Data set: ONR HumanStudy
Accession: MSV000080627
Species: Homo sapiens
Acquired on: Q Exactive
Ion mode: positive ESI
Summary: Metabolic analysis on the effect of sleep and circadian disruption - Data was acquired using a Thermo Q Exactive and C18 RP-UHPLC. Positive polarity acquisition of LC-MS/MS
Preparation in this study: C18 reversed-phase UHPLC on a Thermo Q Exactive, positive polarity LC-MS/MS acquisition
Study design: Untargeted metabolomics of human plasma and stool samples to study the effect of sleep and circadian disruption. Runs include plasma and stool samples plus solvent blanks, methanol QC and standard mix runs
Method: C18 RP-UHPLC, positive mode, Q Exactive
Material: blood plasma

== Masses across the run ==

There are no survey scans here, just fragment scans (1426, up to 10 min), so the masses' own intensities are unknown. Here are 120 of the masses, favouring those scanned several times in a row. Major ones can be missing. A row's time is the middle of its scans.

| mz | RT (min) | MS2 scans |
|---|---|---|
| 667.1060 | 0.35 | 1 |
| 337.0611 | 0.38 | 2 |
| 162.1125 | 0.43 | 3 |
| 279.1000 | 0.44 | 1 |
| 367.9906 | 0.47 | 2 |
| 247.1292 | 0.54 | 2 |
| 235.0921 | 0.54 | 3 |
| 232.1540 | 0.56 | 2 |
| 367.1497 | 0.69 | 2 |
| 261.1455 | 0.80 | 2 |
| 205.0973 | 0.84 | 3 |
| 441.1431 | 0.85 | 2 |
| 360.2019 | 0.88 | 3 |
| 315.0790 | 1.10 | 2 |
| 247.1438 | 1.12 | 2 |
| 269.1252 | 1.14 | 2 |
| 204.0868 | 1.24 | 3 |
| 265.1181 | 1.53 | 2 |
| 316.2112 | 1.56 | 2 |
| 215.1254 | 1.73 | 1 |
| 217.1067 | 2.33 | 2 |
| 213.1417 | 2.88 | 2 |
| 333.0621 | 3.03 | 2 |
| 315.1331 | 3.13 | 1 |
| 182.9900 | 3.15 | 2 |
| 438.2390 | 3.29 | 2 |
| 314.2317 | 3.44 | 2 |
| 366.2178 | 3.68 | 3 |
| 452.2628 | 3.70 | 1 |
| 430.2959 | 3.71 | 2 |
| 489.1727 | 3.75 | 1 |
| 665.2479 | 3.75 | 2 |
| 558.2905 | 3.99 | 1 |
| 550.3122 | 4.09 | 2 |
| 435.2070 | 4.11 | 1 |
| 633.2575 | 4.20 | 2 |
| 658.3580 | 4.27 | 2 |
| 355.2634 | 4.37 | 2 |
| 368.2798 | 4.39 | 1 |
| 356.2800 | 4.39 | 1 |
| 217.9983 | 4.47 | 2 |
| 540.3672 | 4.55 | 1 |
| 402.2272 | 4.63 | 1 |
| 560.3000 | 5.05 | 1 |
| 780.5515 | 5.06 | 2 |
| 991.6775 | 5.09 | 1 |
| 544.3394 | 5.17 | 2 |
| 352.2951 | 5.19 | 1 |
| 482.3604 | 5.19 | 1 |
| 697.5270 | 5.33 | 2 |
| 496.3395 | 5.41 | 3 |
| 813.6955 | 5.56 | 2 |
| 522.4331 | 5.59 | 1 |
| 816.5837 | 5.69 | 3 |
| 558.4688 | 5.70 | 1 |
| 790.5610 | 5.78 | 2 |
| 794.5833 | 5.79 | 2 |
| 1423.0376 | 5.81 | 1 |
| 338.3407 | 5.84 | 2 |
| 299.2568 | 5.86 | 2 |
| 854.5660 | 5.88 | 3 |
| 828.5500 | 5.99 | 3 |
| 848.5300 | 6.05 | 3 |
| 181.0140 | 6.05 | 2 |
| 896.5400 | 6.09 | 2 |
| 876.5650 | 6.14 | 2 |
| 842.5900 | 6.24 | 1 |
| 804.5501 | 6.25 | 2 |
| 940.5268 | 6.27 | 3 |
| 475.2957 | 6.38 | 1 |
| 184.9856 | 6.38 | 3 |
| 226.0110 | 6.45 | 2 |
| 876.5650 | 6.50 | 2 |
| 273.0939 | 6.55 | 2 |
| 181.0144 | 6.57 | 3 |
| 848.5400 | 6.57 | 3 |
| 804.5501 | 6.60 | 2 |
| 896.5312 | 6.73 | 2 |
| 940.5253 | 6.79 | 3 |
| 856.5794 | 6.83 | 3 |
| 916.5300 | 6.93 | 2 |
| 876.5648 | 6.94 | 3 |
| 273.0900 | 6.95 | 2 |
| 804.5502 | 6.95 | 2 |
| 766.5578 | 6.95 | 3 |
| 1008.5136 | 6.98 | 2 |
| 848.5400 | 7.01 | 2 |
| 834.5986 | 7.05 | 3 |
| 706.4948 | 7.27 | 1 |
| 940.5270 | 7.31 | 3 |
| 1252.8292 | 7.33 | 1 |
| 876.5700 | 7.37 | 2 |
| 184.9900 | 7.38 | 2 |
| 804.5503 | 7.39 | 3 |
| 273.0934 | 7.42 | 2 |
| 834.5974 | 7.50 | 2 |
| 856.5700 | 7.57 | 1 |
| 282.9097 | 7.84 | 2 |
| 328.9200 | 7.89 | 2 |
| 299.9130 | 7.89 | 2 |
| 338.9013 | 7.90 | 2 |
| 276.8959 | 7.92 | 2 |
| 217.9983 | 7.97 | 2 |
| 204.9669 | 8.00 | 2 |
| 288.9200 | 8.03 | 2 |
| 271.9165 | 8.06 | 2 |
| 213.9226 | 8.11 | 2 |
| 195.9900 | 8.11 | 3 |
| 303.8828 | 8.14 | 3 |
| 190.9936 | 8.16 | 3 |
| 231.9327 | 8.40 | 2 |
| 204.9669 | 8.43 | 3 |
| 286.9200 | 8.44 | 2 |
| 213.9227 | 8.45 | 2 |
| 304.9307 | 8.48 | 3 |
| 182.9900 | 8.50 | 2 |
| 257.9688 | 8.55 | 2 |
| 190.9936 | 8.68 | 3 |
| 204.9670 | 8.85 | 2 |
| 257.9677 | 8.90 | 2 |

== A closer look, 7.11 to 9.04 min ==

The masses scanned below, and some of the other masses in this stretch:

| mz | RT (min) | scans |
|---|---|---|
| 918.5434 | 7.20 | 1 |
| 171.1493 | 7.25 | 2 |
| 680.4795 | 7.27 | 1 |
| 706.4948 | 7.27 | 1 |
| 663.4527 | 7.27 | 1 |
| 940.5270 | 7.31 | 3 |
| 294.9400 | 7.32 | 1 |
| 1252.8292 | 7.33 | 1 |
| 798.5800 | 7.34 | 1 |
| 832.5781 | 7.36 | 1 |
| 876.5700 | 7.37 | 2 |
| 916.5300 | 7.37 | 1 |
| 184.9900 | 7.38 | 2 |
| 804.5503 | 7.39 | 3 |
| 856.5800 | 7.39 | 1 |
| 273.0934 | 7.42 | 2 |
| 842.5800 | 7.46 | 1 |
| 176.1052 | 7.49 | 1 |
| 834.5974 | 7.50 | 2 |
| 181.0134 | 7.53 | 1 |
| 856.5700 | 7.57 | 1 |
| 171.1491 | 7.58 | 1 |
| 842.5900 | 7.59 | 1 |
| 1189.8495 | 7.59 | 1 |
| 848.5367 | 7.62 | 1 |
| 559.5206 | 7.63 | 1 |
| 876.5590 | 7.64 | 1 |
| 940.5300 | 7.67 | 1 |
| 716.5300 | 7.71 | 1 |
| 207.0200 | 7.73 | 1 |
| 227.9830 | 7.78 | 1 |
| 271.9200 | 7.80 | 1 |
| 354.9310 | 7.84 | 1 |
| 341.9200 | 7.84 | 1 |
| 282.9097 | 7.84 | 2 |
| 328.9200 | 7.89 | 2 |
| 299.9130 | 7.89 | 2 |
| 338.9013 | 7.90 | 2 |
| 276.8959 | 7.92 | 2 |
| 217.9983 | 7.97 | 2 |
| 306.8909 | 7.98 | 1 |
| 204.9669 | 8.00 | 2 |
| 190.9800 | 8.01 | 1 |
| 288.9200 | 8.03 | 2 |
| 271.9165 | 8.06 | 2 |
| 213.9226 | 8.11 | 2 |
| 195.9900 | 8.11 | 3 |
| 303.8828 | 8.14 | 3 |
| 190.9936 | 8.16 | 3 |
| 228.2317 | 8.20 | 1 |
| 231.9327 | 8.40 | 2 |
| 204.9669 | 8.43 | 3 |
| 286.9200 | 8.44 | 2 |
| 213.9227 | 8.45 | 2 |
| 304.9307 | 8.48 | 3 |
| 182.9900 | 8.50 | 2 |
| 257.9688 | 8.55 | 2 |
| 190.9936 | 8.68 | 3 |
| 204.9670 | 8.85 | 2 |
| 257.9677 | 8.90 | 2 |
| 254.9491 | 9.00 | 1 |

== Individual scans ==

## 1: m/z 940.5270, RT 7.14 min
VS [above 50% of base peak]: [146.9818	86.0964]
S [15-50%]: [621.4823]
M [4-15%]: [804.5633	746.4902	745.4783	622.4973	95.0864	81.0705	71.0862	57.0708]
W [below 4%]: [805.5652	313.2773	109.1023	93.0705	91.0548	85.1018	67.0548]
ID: Small ions: 95.0864 C7H11+, 86.0964 C5H12N+, 81.0705 C6H9+, 71.0862 C5H11+, 57.0708 C4H9+. No confident formula. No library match.

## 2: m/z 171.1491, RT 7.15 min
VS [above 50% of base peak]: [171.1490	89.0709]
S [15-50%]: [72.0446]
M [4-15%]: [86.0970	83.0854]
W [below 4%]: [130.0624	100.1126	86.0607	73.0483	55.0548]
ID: Ion C9H19N2O+, likely [M+H]+ of C9H18N2O; structure open. (p = 0.89).
Assigned peaks: m/z 55.0548 C4H7+; m/z 72.0446 C3H6NO+ (loss of C6H13N); m/z 83.0854 C6H11+ (loss of C3H8N2O); m/z 86.0970 C5H12N+ (loss of C4H7NO); m/z 89.0709 C3H9N2O+ (loss of C6H10); m/z 171.1490 C9H19N2O+ precursor
Possible structures for C9H18N2O [M+H]+ (probability): 0.28 3-Cyclohexyl-1,1-dimethylurea, CN(C)C(=O)NC1CCCCC1; 0.72 not listed

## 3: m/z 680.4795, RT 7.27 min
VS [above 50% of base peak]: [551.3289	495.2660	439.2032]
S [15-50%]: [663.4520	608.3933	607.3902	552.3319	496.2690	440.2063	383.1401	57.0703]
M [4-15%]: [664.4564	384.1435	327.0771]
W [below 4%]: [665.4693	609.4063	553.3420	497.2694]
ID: [M+NH4]+ of C42H63O4P, probably Tris(2,4-di-tert-butylphenyl)phosphate, CC(C)(C)c1ccc(OP(=O)(Oc2ccc(C(C)(C)C)cc2C(C)(C)C)Oc2ccc(C(C)(C)C)cc2C(C)(C)C)c(C(C)(C)C)c1. (p = 0.86).
Assigned peaks: m/z 57.0703 C4H9+ from *C(C)(C)C; m/z 327.0771 C18H16O4P+; m/z 383.1401 C22H24O4P+; m/z 439.2032 C26H32O4P+; m/z 495.2660 C30H40O4P+; m/z 551.3289 C34H48O4P+; m/z 607.3902 C38H56O4P+ (loss of C4H11N); m/z 663.4520 C42H64O4P+ (loss of NH3); m/z 664.4564 C42H65O4P+•
Possible structures for C42H63O4P [M+NH4]+ (probability): 0.86 Tris(2,4-di-tert-butylphenyl)phosphate, CC(C)(C)c1ccc(OP(=O)(Oc2ccc(C(C)(C)C)cc2C(C)(C)C)Oc2ccc(C(C)(C)C)cc2C(C)(C)C)c(C(C)(C)C)c1; 0.14 not listed

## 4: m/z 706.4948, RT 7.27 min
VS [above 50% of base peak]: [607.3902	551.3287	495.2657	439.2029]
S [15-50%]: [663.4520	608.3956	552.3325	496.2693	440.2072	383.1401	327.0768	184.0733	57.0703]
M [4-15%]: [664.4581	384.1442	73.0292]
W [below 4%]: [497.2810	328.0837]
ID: Small ions: 73.0292 C3H5O2+, 57.0703 C4H9+. No confident formula. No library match.

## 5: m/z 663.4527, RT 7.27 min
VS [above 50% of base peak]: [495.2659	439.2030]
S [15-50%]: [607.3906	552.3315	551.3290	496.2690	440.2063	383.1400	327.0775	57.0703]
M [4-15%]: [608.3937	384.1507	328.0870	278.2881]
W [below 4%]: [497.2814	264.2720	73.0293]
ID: Elutes with scan 3, and together they fit one molecule, C42H63O4P, as [M+NH4]+ there and [M+H]+ here. [M+H]+, C42H63O4P, CC(C)(C)c1ccc(OP(=O)(Oc2ccc(C(C)(C)C)cc2C(C)(C)C)Oc2ccc(C(C)(C)C)cc2C(C)(C)C)c(C(C)(C)C)c1, Tris(2,4-di-tert-butylphenyl)phosphate [level 2].
Assigned peaks: m/z 327.0775 C18H16O4P+; m/z 383.1400 C22H24O4P+; m/z 384.1507 C22H25O4P+•; m/z 439.2030 C26H32O4P+; m/z 495.2659 C30H40O4P+; m/z 551.3290 C34H48O4P+; m/z 607.3906 C38H56O4P+ (loss of C4H8)

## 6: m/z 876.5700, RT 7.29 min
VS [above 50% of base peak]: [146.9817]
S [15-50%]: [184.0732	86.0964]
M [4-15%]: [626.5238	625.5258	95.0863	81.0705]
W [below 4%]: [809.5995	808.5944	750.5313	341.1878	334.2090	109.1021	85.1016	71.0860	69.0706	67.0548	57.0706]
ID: Small ions: 95.0863 C7H11+, 86.0964 C5H12N+. No confident formula. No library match.

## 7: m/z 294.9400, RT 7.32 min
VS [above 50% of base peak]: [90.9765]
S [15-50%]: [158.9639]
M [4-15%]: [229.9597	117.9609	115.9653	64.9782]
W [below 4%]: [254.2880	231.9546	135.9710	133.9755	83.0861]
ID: Likely salt cluster ion. (p = 0.80)

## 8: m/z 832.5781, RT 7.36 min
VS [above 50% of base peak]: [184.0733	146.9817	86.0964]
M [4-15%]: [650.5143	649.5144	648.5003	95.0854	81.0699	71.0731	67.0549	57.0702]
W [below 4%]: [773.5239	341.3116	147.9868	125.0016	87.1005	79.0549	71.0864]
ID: Ion C46H84NNaO8P+, likely [M+Na]+ of C46H84NO8P; structure open. (p = 0.84).
Assigned peaks: m/z 57.0702 C4H9+; m/z 67.0549 C5H7+; m/z 81.0699 C6H9+; m/z 86.0964 C5H12N+; m/z 95.0854 C7H11+; m/z 146.9817 C2H5NaO4P+

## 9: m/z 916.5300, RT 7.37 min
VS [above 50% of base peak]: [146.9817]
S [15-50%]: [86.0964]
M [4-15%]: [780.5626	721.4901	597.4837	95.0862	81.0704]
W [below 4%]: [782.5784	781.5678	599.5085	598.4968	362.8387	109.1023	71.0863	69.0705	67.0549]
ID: Small ions: 95.0862 C7H11+, 86.0964 C5H12N+, 81.0704 C6H9+. No confident formula. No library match.

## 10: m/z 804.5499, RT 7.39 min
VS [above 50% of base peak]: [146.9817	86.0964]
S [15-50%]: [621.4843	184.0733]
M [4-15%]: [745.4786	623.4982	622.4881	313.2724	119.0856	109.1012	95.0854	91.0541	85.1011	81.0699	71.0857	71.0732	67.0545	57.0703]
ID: Ion C44H80NNaO8P+, likely [M+Na]+ of C44H80NO8P; structure open. (p = 0.75).
Assigned peaks: m/z 57.0703 C4H9+; m/z 67.0545 C5H7+; m/z 71.0857 C5H11+; m/z 81.0699 C6H9+; m/z 85.1011 C6H13+; m/z 86.0964 C5H12N+; m/z 91.0541 C7H7+; m/z 95.0854 C7H11+; m/z 109.1012 C8H13+; m/z 119.0856 C9H11+; m/z 146.9817 C2H5NaO4P+; m/z 313.2724 C19H37O3+; m/z 745.4786 C41H71NaO8P+ (loss of C3H9N)

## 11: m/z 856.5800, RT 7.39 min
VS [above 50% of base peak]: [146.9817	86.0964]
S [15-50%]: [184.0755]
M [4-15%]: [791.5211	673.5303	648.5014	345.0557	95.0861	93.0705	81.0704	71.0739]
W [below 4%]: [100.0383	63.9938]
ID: Ion C48H84NNaO8P+, likely [M+Na]+ of C48H84NO8P; structure open. (p = 0.84).
Assigned peaks: m/z 81.0704 C6H9+; m/z 86.0964 C5H12N+; m/z 93.0705 C7H9+; m/z 95.0861 C7H11+; m/z 146.9817 C2H5NaO4P+; m/z 184.0755 C12H10NO+; m/z 648.5014 C42H66NO4+

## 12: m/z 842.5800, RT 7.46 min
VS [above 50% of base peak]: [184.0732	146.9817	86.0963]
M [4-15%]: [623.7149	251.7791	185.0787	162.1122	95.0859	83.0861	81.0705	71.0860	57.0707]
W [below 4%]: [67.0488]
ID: Small ions: 86.0963 C5H12N+, 83.0861 C6H11+, 71.0860 C5H11+, 57.0707 C4H9+. No confident formula. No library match.

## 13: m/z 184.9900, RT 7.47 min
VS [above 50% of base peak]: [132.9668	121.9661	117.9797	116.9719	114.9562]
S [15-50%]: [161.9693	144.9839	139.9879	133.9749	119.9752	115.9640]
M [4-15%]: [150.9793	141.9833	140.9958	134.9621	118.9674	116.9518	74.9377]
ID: Likely inorganic or metal-containing ion. (p = 0.80)

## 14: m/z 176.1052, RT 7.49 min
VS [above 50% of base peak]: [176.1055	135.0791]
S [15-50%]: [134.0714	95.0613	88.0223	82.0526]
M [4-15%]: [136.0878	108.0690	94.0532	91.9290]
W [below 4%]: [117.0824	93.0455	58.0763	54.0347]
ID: Tentative composition C9H15NNaO+. This ion alone may not settle the call.

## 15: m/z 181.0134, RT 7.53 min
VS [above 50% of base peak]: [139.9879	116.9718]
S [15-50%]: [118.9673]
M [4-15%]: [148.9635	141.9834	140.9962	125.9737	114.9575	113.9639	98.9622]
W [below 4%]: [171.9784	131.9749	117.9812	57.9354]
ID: Likely inorganic or metal-containing ion. (p = 0.80)

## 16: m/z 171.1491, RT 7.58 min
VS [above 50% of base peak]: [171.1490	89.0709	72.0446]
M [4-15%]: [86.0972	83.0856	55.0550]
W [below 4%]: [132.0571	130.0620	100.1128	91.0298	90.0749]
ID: Ion C9H19N2O+, likely [M+H]+ of C9H18N2O; structure open. (p = 0.89).
Assigned peaks: m/z 55.0550 C4H7+; m/z 72.0446 C3H6NO+ (loss of C6H13N); m/z 83.0856 C6H11+ (loss of C3H8N2O); m/z 86.0972 C5H12N+ (loss of C4H7NO); m/z 89.0709 C3H9N2O+ (loss of C6H10); m/z 171.1490 C9H19N2O+ precursor
Possible structures for C9H18N2O [M+H]+ (probability): 0.28 3-Cyclohexyl-1,1-dimethylurea, CN(C)C(=O)NC1CCCCC1; 0.72 not listed

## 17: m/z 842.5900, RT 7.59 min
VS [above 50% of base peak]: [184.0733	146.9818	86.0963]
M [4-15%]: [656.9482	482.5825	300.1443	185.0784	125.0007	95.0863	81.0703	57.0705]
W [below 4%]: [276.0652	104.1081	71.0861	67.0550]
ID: Tentatively the lipid PC 38:4;O2 (C46H84NO10P, [M+H]+). (p = 0.56).
Assigned peaks: m/z 57.0705 C4H9+; m/z 81.0703 C6H9+; m/z 86.0963 C5H12N+; m/z 95.0863 C7H11+; m/z 125.0007 C2H6O4P+; m/z 184.0733 C5H15NO4P+; m/z 300.1443 C14H22NO6+

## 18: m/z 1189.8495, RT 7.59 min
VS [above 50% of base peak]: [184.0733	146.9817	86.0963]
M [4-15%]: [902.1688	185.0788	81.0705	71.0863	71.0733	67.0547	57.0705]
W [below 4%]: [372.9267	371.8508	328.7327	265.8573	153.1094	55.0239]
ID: Small ions: 86.0963 C5H12N+, 71.0863 C5H11+. No confident formula. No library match.

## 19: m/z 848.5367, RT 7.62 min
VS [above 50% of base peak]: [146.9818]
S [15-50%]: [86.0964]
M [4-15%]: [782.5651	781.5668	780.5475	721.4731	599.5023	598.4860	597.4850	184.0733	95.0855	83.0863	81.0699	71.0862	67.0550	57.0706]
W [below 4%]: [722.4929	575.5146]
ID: Tentative composition C45H80NNaO10P+. This ion alone may not settle the call. (p = 0.51).
Assigned peaks: m/z 57.0706 C4H9+; m/z 67.0550 C5H7+; m/z 71.0862 C5H11+; m/z 81.0699 C6H9+; m/z 83.0863 C6H11+; m/z 86.0964 C5H12N+; m/z 95.0855 C7H11+; m/z 146.9818 C2H5NaO4P+; m/z 598.4860 C38H64NO4+

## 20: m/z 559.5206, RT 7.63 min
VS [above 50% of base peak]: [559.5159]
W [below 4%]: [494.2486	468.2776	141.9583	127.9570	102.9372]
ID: Tentative composition C34H68N2NaO2+. This ion alone may not settle the call.

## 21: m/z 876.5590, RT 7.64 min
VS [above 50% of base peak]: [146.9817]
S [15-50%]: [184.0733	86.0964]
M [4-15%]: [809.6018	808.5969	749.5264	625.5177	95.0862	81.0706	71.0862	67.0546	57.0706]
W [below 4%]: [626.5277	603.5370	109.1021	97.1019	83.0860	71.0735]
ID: Small ions: 95.0862 C7H11+, 86.0964 C5H12N+, 81.0706 C6H9+, 71.0862 C5H11+, 57.0706 C4H9+. No confident formula. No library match.

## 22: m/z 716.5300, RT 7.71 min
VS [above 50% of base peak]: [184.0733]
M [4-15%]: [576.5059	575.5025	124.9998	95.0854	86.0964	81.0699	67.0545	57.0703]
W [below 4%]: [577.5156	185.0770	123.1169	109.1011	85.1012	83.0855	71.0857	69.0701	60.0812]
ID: Small ions: 95.0854 C7H11+, 86.0964 C5H12N+, 81.0699 C6H9+, 67.0545 C5H7+. No confident formula. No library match.

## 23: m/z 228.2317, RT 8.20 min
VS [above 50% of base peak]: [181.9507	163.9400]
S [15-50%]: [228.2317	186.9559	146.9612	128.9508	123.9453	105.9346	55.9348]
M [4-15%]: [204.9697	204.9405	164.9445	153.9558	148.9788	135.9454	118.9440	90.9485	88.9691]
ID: Likely inorganic or metal-containing ion. (p = 0.80)

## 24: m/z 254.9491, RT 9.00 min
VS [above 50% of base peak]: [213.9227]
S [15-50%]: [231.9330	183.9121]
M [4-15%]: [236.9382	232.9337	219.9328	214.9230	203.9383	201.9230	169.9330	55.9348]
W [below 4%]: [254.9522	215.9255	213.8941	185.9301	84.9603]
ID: Likely inorganic or metal-containing ion. (p = 0.80)

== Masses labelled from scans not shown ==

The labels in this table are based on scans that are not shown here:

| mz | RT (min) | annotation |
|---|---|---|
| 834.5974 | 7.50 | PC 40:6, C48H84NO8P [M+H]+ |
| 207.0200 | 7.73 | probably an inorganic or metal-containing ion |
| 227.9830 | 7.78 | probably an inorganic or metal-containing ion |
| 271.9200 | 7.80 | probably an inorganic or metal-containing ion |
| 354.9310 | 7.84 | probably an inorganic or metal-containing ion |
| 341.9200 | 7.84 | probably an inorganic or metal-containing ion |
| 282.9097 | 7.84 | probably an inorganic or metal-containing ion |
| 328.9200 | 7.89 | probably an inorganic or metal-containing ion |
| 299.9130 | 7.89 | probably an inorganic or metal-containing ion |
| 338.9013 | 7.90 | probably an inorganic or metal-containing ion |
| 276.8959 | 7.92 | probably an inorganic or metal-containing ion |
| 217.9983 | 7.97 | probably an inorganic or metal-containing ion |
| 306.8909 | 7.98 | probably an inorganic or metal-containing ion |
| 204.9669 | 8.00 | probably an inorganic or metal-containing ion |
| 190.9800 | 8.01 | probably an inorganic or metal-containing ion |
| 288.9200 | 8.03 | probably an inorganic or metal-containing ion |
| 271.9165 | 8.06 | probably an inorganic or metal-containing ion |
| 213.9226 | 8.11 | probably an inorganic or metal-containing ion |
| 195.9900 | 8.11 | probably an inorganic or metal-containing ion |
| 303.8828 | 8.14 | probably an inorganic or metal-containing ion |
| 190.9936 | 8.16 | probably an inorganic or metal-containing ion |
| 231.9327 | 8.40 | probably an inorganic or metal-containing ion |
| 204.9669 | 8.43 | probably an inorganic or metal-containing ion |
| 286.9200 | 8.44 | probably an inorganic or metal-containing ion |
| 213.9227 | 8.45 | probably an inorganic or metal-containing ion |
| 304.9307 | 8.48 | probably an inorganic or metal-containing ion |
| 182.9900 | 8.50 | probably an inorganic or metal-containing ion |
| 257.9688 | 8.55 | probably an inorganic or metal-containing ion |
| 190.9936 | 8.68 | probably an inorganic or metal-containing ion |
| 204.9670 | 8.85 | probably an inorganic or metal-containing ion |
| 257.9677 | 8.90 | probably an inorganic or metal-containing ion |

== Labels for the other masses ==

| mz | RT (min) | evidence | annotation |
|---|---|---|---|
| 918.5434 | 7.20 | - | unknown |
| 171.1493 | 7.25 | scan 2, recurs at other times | probably C9H18N2O [M+H]+ (perhaps background, or a peak's tail) |
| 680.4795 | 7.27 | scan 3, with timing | probably [M+NH4]+ of the molecule that gives 663.4527 (putatively Tris(2,4-di-tert-butylphenyl)phosphate), usually a lab contaminant |
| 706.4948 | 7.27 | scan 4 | unknown |
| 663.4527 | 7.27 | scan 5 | putatively Tris(2,4-di-tert-butylphenyl)phosphate, C42H63O4P [M+H]+, usually a lab contaminant |
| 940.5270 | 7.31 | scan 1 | unknown |
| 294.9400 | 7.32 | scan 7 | probably a salt cluster ion |
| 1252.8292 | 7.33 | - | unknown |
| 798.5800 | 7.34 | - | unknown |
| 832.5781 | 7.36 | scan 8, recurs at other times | probably C46H84NO8P [M+Na]+ (perhaps background, or a peak's tail) |
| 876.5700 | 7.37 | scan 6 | unknown |
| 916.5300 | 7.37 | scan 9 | unknown |
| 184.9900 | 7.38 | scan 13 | probably an inorganic or metal-containing ion |
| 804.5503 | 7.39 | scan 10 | probably C44H80NO8P [M+Na]+ |
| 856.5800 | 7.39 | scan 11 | probably C48H84NO8P [M+Na]+ |
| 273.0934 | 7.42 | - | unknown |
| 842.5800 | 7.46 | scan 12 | unknown |
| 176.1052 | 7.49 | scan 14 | tentatively C9H15NNaO+ |
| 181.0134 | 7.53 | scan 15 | probably an inorganic or metal-containing ion |
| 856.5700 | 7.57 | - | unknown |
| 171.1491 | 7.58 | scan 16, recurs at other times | probably C9H18N2O [M+H]+ (perhaps background, or a peak's tail) |
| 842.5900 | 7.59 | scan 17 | tentatively PC 38:4;O2, C46H84NO10P [M+H]+ |
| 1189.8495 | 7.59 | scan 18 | unknown |
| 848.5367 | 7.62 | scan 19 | tentatively C45H80NNaO10P+ |
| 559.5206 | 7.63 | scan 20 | tentatively C34H68N2NaO2+ |
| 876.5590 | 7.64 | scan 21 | unknown |
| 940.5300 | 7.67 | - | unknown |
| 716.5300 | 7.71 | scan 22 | unknown |
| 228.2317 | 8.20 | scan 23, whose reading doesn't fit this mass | unknown |
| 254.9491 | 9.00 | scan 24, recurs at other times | probably an inorganic or metal-containing ion (perhaps background, or a peak's tail) |

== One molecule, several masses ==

- At 7.27 min, 2 masses probably come from one molecule, putatively Tris(2,4-di-tert-butylphenyl)phosphate (C42H63O4P), usually a lab contaminant: 663.4527 [M+H]+ and 680.4795 [M+NH4]+.